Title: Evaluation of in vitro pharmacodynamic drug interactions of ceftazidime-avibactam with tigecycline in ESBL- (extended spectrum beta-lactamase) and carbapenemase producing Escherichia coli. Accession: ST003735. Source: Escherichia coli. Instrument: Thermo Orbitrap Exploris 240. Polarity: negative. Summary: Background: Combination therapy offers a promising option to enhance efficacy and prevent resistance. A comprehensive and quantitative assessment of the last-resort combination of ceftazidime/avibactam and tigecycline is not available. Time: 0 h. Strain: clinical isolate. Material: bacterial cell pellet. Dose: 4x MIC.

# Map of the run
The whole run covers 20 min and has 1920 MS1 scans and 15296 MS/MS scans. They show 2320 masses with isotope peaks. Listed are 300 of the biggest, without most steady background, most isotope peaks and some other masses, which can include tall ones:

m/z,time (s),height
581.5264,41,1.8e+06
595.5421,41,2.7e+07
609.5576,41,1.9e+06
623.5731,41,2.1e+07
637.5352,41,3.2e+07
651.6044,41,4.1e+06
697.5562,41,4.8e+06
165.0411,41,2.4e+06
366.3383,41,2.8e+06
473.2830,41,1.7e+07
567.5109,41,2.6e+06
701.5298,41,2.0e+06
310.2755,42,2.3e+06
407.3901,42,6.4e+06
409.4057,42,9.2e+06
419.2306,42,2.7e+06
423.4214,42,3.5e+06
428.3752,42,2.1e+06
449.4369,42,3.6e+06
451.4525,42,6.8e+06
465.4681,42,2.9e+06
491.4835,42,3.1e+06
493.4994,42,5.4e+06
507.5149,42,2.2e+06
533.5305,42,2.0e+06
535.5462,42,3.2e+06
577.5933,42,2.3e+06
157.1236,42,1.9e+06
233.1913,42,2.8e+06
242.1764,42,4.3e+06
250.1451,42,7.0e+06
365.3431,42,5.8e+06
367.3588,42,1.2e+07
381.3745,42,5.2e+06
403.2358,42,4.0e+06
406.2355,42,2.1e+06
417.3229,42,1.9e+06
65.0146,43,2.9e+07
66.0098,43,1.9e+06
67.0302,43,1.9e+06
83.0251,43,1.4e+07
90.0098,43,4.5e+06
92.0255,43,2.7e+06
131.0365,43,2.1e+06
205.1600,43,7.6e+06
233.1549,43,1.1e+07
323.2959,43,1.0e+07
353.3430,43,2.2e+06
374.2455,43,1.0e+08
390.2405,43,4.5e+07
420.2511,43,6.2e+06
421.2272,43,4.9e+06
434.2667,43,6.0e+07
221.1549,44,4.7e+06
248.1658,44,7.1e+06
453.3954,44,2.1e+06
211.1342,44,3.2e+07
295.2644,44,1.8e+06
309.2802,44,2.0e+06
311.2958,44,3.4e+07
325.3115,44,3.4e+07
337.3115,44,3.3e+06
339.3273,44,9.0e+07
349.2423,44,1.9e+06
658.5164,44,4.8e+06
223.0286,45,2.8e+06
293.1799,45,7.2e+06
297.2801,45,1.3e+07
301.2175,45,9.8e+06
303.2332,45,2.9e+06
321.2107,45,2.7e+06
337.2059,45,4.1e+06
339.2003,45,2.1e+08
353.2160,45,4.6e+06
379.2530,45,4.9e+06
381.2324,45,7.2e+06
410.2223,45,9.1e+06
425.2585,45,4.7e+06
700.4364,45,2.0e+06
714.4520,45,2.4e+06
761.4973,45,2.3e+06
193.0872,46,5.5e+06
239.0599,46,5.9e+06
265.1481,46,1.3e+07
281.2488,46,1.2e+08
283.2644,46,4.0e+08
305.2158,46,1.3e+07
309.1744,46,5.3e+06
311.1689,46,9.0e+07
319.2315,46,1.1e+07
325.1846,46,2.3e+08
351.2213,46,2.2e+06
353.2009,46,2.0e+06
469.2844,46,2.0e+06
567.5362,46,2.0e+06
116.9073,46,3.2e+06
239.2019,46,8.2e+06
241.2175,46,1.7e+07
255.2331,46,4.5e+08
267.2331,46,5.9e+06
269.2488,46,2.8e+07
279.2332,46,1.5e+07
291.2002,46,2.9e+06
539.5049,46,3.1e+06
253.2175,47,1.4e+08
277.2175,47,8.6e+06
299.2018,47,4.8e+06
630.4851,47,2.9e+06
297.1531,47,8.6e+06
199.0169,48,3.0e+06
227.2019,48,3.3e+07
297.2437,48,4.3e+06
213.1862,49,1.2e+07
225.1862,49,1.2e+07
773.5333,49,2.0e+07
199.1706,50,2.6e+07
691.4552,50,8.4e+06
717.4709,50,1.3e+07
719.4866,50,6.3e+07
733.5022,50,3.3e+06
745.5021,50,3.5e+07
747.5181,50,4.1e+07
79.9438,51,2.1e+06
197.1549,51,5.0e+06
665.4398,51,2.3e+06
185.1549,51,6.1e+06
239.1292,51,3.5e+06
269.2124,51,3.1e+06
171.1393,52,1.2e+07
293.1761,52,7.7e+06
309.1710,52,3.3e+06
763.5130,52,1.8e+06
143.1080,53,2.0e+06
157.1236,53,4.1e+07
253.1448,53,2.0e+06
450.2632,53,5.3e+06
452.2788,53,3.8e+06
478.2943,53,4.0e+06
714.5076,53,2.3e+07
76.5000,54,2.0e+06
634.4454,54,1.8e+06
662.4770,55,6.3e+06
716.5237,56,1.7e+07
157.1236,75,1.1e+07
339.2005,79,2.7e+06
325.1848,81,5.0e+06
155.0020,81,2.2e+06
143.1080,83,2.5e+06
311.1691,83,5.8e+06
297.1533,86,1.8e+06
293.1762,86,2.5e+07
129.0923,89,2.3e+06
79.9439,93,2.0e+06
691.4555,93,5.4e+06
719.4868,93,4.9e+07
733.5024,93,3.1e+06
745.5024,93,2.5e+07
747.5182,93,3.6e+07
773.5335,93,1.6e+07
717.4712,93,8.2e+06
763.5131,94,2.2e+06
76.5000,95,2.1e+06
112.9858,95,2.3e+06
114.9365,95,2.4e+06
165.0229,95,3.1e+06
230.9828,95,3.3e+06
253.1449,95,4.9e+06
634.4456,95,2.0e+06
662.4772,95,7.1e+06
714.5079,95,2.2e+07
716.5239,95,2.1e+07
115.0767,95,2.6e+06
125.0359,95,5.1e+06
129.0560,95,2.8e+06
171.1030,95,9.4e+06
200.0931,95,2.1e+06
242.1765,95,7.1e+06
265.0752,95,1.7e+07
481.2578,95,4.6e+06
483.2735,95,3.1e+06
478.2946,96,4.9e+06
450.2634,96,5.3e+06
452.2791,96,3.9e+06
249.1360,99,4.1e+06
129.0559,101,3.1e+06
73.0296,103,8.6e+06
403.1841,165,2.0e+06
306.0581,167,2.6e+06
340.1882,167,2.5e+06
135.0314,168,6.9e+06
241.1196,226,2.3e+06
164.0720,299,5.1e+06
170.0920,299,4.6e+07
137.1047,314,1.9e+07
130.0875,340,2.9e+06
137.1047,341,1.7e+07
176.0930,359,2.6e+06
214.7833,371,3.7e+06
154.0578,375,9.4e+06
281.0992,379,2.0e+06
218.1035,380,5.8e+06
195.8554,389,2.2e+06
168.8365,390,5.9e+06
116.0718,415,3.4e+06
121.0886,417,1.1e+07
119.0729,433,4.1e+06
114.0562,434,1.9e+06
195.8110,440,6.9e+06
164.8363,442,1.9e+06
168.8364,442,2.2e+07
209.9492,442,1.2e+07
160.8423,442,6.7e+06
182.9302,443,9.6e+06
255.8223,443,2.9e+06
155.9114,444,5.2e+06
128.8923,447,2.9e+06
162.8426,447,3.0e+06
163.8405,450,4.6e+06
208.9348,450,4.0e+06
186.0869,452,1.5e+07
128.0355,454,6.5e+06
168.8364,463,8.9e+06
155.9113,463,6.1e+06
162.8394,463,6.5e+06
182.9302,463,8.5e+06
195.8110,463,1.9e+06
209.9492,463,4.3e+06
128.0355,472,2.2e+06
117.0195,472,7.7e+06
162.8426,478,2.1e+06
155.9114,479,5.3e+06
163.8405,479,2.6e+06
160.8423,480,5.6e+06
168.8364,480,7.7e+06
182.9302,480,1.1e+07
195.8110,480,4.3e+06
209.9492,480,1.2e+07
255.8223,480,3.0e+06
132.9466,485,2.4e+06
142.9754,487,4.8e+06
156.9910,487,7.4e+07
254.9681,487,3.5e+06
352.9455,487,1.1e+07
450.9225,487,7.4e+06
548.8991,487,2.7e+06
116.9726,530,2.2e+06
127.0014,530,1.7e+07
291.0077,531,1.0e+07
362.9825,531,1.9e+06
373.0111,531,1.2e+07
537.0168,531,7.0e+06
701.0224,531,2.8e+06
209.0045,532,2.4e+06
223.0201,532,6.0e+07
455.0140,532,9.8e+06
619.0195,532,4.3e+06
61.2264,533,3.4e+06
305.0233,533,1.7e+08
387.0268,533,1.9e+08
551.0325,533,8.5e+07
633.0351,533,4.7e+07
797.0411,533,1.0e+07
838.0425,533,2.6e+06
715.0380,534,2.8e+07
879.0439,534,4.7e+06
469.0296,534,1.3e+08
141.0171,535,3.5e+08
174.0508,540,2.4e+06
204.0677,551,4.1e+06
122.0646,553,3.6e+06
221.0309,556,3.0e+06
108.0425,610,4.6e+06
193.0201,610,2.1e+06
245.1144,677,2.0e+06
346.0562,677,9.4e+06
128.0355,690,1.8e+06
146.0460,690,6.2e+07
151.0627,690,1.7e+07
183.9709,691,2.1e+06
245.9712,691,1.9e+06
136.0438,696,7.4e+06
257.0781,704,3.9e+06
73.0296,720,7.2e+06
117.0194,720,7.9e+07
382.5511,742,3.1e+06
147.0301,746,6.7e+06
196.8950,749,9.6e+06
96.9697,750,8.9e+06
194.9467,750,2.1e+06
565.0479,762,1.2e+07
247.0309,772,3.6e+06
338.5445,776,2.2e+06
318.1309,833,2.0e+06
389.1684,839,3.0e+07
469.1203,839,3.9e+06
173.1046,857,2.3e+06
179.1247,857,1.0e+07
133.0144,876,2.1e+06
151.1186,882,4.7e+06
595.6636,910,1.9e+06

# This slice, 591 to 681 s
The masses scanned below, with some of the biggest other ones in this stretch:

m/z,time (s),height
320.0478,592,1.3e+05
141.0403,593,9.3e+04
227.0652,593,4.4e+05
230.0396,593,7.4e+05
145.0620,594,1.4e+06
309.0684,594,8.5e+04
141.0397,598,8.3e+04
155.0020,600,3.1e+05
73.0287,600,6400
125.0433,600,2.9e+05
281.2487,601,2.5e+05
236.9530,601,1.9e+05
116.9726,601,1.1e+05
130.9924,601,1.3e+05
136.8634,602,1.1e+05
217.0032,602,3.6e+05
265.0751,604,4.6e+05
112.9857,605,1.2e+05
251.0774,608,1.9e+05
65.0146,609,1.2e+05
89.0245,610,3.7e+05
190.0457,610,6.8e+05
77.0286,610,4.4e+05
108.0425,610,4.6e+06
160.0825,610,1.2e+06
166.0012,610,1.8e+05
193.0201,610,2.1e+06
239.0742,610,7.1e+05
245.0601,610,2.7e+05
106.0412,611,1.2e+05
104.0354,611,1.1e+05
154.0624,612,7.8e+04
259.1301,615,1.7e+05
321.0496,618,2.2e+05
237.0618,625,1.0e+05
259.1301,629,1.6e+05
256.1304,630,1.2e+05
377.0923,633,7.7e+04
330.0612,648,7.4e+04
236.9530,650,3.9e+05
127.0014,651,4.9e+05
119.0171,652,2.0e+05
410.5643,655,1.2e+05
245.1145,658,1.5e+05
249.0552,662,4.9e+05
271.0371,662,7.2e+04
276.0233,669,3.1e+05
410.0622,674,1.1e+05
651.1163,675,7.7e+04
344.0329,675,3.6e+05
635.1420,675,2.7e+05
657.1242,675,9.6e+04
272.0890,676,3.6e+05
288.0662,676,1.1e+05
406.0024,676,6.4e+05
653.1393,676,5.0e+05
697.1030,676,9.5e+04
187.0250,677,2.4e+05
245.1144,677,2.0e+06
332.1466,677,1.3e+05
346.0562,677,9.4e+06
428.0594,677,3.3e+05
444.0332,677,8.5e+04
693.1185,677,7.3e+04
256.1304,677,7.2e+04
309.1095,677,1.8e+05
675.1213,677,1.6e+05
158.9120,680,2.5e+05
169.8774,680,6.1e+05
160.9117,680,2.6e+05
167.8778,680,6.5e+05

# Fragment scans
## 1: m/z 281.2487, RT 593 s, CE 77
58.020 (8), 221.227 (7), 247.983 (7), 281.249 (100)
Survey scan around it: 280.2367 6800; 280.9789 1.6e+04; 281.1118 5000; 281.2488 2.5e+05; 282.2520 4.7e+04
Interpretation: The ion is C18H33O2-.

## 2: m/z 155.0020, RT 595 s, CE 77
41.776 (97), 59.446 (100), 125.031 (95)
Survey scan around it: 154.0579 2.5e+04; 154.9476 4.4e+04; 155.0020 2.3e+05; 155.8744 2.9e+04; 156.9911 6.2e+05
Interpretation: Tentative composition C3H7O5S-. This scan alone may not settle the call.

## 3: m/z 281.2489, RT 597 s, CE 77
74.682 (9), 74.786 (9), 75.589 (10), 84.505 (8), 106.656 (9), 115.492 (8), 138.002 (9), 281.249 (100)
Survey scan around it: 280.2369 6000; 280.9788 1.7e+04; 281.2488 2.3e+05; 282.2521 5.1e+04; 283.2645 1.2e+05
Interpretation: The ion is C18H33O2-. This scan alone may not settle the call.

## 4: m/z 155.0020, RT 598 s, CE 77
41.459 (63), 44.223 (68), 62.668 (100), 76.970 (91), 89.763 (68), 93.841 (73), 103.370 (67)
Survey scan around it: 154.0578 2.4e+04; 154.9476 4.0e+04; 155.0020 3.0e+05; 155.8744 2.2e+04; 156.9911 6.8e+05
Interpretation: Tentative composition C3H7O5S-. This scan alone may not settle the call. Some main peaks are unassigned, so the spectrum may be mixed.

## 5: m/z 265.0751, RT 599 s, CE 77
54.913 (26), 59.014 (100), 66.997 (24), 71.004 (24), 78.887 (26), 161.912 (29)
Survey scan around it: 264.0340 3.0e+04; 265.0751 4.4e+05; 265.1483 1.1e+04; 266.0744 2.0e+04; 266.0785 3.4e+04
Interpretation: Tentative composition C10H17O6S-. This scan alone may not settle the call. Some main peaks are unassigned, so the spectrum may be mixed.

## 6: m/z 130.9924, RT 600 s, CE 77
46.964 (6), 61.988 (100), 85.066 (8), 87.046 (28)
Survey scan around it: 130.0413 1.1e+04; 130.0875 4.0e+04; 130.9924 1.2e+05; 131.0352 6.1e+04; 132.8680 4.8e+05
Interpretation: Reads as inorganic or metal-containing ion. This scan alone may not settle the call.

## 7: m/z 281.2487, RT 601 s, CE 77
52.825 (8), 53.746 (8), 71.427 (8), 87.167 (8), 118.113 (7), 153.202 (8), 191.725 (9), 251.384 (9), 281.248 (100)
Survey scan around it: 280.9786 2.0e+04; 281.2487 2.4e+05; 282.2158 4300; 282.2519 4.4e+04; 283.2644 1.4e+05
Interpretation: The ion is C18H33O2-. This scan alone may not settle the call.

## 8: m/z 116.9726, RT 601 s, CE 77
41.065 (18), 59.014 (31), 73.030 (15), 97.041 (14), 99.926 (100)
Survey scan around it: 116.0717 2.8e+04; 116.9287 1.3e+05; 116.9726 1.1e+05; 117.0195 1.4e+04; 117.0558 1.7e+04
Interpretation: No formula scored well. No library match. The spectrum may be mixed.

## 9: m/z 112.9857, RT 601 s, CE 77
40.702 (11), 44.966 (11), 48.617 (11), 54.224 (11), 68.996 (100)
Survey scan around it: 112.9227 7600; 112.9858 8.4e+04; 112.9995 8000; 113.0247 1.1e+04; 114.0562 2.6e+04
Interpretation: Likely Trifluoroacetic acid, O=C(O)C(F)(F)F (C2HF3O2, [M-H]-). This scan alone may not settle the call.
Peak assignments: m/z 68.996 CF3- loss of CO2
Candidates for C2HF3O2 [M-H]-, with the chance of each: Trifluoroacetic acid, O=C(O)C(F)(F)F (78%) | something else (22%)

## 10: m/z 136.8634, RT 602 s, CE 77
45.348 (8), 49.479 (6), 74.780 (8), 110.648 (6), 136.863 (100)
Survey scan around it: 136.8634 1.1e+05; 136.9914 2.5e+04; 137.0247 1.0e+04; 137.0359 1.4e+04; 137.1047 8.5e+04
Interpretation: Reads as inorganic or metal-containing ion. This scan alone may not settle the call. The spectrum may be mixed.

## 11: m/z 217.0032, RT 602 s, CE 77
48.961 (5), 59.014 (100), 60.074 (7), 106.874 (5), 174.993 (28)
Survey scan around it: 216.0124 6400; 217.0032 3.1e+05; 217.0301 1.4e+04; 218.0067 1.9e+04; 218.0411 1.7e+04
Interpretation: Losses from the precursor: C2H2O to 174.993. Formula candidates: C4H11O6P2- 0.19. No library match.

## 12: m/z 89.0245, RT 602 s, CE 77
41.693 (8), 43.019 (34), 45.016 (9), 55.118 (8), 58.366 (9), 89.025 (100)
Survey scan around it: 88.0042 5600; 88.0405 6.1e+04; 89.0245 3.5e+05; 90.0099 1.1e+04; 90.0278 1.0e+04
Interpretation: The ion is C3H5O3-. This scan alone may not settle the call.
Peak assignments: m/z 89.025 C3H5O3- (precursor) | m/z 43.019 C2H3O- loss of CH2O2

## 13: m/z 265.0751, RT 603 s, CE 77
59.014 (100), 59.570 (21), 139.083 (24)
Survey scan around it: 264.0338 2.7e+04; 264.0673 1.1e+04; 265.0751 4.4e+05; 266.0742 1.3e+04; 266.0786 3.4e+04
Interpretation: The ion is C10H17O6S-. This scan alone may not settle the call.
Peak assignments: m/z 59.014 C2H3O2-

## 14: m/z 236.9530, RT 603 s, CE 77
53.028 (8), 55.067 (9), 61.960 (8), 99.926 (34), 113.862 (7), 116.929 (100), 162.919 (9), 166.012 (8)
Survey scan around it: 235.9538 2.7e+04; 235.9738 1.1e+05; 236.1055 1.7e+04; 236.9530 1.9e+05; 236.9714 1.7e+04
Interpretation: Reads as inorganic or metal-containing ion. This scan alone may not settle the call.

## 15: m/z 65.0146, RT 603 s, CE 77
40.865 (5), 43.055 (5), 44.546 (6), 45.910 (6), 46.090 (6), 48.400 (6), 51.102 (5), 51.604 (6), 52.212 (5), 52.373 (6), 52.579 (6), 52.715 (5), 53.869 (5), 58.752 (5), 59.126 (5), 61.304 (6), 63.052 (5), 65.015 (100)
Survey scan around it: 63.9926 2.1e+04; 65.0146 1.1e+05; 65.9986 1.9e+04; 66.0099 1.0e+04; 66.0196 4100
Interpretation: Ion C3HN2-, likely [M-H]- of C3H2N2; structure open.

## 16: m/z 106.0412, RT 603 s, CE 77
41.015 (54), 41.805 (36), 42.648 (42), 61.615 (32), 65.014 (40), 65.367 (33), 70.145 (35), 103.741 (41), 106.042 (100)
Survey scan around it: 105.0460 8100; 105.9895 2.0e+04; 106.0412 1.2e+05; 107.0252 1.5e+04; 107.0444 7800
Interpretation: Ion C5H4N3-, likely [M-H]- of C5H5N3; structure open. Some main peaks are unassigned, so the spectrum may be mixed.

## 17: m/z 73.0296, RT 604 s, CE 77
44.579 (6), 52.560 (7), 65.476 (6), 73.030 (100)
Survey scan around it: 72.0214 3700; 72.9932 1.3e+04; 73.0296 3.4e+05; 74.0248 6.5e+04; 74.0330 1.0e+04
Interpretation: Tentative composition C3H5O2-. This scan alone may not settle the call.

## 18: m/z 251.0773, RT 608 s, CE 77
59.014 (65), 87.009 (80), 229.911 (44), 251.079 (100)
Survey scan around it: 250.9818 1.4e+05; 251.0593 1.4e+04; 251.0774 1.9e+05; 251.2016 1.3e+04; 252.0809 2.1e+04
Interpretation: The ion is C9H15O8-.
Peak assignments: m/z 251.079 C9H15O8- (precursor) | m/z 87.009 C3H3O3- | m/z 59.014 C2H3O2-
Candidates, with the chance of each: [(2R,3R,4R,5R)-2,3,4,5,6-pentahydroxyhexyl] 2-oxopropanoate, CC(=O)C(=O)OCC(O)C(O)C(O)C(O)CO as [M-H]- (27%) | Diethyl tartrate, CCOC(=O)C(O)C(O)C(=O)OCC as [M+HCOO]- (9%) | COCC(O)C1OC(O)(C(=O)O)CC(O)C1O as [M-H]- (6%) | 4,6,7,8-tetrahydroxy-5-methoxy-2-oxooctanoic acid, COC(C(O)CC(=O)C(=O)O)C(O)C(O)CO as [M-H]- (6%) | something else (52%)

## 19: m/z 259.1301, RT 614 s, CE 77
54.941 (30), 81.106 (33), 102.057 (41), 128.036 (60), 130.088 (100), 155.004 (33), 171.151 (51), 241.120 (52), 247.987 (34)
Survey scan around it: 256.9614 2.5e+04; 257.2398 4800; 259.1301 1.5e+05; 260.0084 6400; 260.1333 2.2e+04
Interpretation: Ion C11H19N2O5-, likely [M-H]- of C11H20N2O5; structure open.
Peak assignments: m/z 241.120 C11H17N2O4- loss of H2O | m/z 171.151 C9H19N2O- loss of C2O4 | m/z 130.088 C6H12NO2- | m/z 128.036 C5H6NO3- | m/z 102.057 C4H8NO2-
Candidates for C11H20N2O5 [M-H]-, with the chance of each: gamma-Glu-Ile, CCC(C)C(NC(=O)CCC(N)C(=O)O)C(=O)O (42%) | gamma-Glutamylleucine, CC(C)CC(NC(=O)CCC(N)C(=O)O)C(=O)O (12%) | Glu-Leu, CC(C)CC(NC(=O)C(N)CCC(=O)O)C(=O)O (10%) | something else (36%)

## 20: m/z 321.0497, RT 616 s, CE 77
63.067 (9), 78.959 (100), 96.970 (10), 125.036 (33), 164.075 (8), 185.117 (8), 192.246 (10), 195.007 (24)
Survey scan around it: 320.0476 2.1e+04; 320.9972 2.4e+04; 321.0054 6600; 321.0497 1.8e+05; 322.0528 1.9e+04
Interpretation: The ion is C10H14N2O8P-.
Peak assignments: m/z 195.007 C5H8O6P- | m/z 125.036 C5H5N2O2- | m/z 96.970 H2O4P- | m/z 78.959 O3P-

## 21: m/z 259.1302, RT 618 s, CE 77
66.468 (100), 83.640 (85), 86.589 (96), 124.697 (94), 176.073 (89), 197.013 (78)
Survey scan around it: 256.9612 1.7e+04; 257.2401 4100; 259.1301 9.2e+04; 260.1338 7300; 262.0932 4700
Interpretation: Tentative composition C11H19N2O5-. This scan alone may not settle the call. Some main peaks are unassigned, so the spectrum may be mixed.

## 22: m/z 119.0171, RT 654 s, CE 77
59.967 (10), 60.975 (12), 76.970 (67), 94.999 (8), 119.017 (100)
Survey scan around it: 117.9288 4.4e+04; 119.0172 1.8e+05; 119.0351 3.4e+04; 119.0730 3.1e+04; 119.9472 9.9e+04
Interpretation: Tentative composition C4H7O2S-.
Peak assignments: m/z 119.017 C4H7O2S- (precursor) | m/z 76.970 CHO2S- loss of C3H6 | m/z 60.975 CHOS- loss of C3H6O

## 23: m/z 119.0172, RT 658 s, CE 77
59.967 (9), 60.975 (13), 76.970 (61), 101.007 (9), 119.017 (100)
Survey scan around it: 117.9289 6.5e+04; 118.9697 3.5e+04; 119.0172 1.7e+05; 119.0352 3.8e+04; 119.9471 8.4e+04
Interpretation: Tentative composition C4H7O2S-.
Peak assignments: m/z 119.017 C4H7O2S- (precursor) | m/z 101.007 C4H5OS- loss of H2O | m/z 76.970 CHO2S- loss of C3H6 | m/z 60.975 CHOS- loss of C3H6O

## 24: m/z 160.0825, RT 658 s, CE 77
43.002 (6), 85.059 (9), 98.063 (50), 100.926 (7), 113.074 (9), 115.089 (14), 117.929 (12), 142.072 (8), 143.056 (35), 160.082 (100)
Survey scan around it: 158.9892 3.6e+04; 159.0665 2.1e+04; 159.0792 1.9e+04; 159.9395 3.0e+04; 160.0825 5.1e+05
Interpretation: Losses from the precursor: NH3 to 143.056, H2O to 142.072. No formula scored well. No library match.

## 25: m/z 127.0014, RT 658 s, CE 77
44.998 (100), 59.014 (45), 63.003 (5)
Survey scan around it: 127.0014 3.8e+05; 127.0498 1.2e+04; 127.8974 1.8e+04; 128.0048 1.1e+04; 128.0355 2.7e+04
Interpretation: Probably not a sample metabolite as such: salt cluster ion, C3H4O4Na-.

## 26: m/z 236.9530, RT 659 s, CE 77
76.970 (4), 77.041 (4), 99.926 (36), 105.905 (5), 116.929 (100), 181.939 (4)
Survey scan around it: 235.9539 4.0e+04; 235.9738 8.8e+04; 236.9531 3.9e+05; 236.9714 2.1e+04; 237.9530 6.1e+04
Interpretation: Reads as inorganic or metal-containing ion.

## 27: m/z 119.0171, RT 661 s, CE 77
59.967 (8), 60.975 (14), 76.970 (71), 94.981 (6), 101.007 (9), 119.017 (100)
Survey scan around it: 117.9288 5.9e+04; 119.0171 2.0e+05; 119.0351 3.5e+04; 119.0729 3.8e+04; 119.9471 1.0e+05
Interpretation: Tentative composition C4H7O2S-.
Peak assignments: m/z 119.017 C4H7O2S- (precursor) | m/z 101.007 C4H5OS- loss of H2O | m/z 76.970 CHO2S- loss of C3H6 | m/z 60.975 CHOS- loss of C3H6O

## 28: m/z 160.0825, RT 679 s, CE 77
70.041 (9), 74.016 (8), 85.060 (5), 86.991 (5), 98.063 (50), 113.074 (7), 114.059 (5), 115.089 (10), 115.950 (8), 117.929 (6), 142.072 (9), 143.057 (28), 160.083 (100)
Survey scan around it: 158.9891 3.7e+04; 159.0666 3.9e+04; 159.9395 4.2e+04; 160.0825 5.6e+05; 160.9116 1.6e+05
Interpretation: Losses from the precursor: NH3 to 143.057, H2O to 142.072. No formula scored well. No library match.

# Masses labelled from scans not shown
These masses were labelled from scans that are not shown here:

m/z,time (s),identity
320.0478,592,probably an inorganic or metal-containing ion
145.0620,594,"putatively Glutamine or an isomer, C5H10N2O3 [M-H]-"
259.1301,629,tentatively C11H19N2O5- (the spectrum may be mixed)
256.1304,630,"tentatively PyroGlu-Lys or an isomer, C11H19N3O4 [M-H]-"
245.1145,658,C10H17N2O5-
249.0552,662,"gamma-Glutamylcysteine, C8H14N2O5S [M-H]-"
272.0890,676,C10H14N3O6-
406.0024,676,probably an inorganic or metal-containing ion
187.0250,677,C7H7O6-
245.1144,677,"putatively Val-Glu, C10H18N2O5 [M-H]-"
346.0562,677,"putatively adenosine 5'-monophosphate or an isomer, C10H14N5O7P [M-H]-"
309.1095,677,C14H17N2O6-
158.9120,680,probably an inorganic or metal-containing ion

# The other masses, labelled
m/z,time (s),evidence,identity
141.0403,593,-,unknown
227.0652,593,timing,probably [M-H+CH3COONa]- of the molecule that gives 145.0620 (putatively Glutamine or an isomer)
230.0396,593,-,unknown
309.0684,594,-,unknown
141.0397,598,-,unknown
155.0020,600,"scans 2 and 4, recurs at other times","tentatively C3H7O5S- (perhaps background, or a peak's tail)"
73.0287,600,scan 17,tentatively C3H5O2-
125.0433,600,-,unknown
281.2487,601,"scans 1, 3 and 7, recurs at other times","probably C18H33O2- (perhaps background, or a peak's tail)"
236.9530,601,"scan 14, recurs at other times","probably an inorganic or metal-containing ion (perhaps background, or a peak's tail)"
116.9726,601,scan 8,unknown
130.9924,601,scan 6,probably an inorganic or metal-containing ion
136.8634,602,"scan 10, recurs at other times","probably an inorganic or metal-containing ion (perhaps background, or a peak's tail)"
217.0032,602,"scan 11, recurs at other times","unknown (perhaps background, or a peak's tail)"
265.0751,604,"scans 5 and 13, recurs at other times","tentatively C10H17O6S- (the spectrum may be mixed) (perhaps background, or a peak's tail)"
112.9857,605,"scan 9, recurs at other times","likely Trifluoroacetic acid, C2HF3O2 [M-H]-, usually a lab contaminant (perhaps background, or a peak's tail)"
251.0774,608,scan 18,C9H15O8-
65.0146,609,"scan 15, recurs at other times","probably C3H2N2 [M-H]- (perhaps background, or a peak's tail)"
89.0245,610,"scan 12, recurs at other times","probably C3H5O3- (perhaps background, or a peak's tail)"
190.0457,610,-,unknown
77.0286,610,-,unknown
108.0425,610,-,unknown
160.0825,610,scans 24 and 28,unknown
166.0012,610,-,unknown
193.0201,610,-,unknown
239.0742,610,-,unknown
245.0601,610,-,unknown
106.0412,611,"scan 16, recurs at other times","probably C5H5N3 [M-H]- (the spectrum may be mixed) (perhaps background, or a peak's tail)"
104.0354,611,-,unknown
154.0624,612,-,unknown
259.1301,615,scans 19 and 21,probably C11H20N2O5 [M-H]-
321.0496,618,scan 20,C10H14N2O8P-
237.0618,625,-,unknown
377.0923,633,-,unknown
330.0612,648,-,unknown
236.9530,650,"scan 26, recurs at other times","probably an inorganic or metal-containing ion (perhaps background, or a peak's tail)"
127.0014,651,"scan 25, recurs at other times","probably a salt cluster ion (perhaps background, or a peak's tail)"
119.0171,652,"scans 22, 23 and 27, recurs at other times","tentatively C4H7O2S- (perhaps background, or a peak's tail)"
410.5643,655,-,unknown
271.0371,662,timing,probably [M+Na-2H]- of the molecule that gives 249.0552 (gamma-Glutamylcysteine)
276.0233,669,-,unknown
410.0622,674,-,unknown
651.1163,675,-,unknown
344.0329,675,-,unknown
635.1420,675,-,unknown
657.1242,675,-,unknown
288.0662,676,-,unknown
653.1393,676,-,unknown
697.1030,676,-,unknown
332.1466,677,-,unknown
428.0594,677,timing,probably [M-H+CH3COONa]- of the molecule that gives 346.0562 (putatively adenosine 5'-monophosphate or an isomer)
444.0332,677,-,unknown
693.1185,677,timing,probably [2M-H]- of the molecule that gives 346.0562 (putatively adenosine 5'-monophosphate or an isomer)
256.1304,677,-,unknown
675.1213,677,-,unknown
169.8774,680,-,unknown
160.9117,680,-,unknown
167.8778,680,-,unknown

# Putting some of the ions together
- At 594 s, 2 masses probably come from one molecule, putatively Glutamine or an isomer (C5H10N2O3): 145.0620 [M-H]- and 227.0652 [M-H+CH3COONa]-.
- At 662 s, 2 masses probably come from one molecule, gamma-Glutamylcysteine (C8H14N2O5S): 249.0552 [M-H]- and 271.0371 [M+Na-2H]-.
- At 677 s, 3 masses probably come from one molecule, putatively adenosine 5'-monophosphate or an isomer (C10H14N5O7P): 346.0562 [M-H]-, 428.0594 [M-H+CH3COONa]- and 693.1185 [2M-H]-.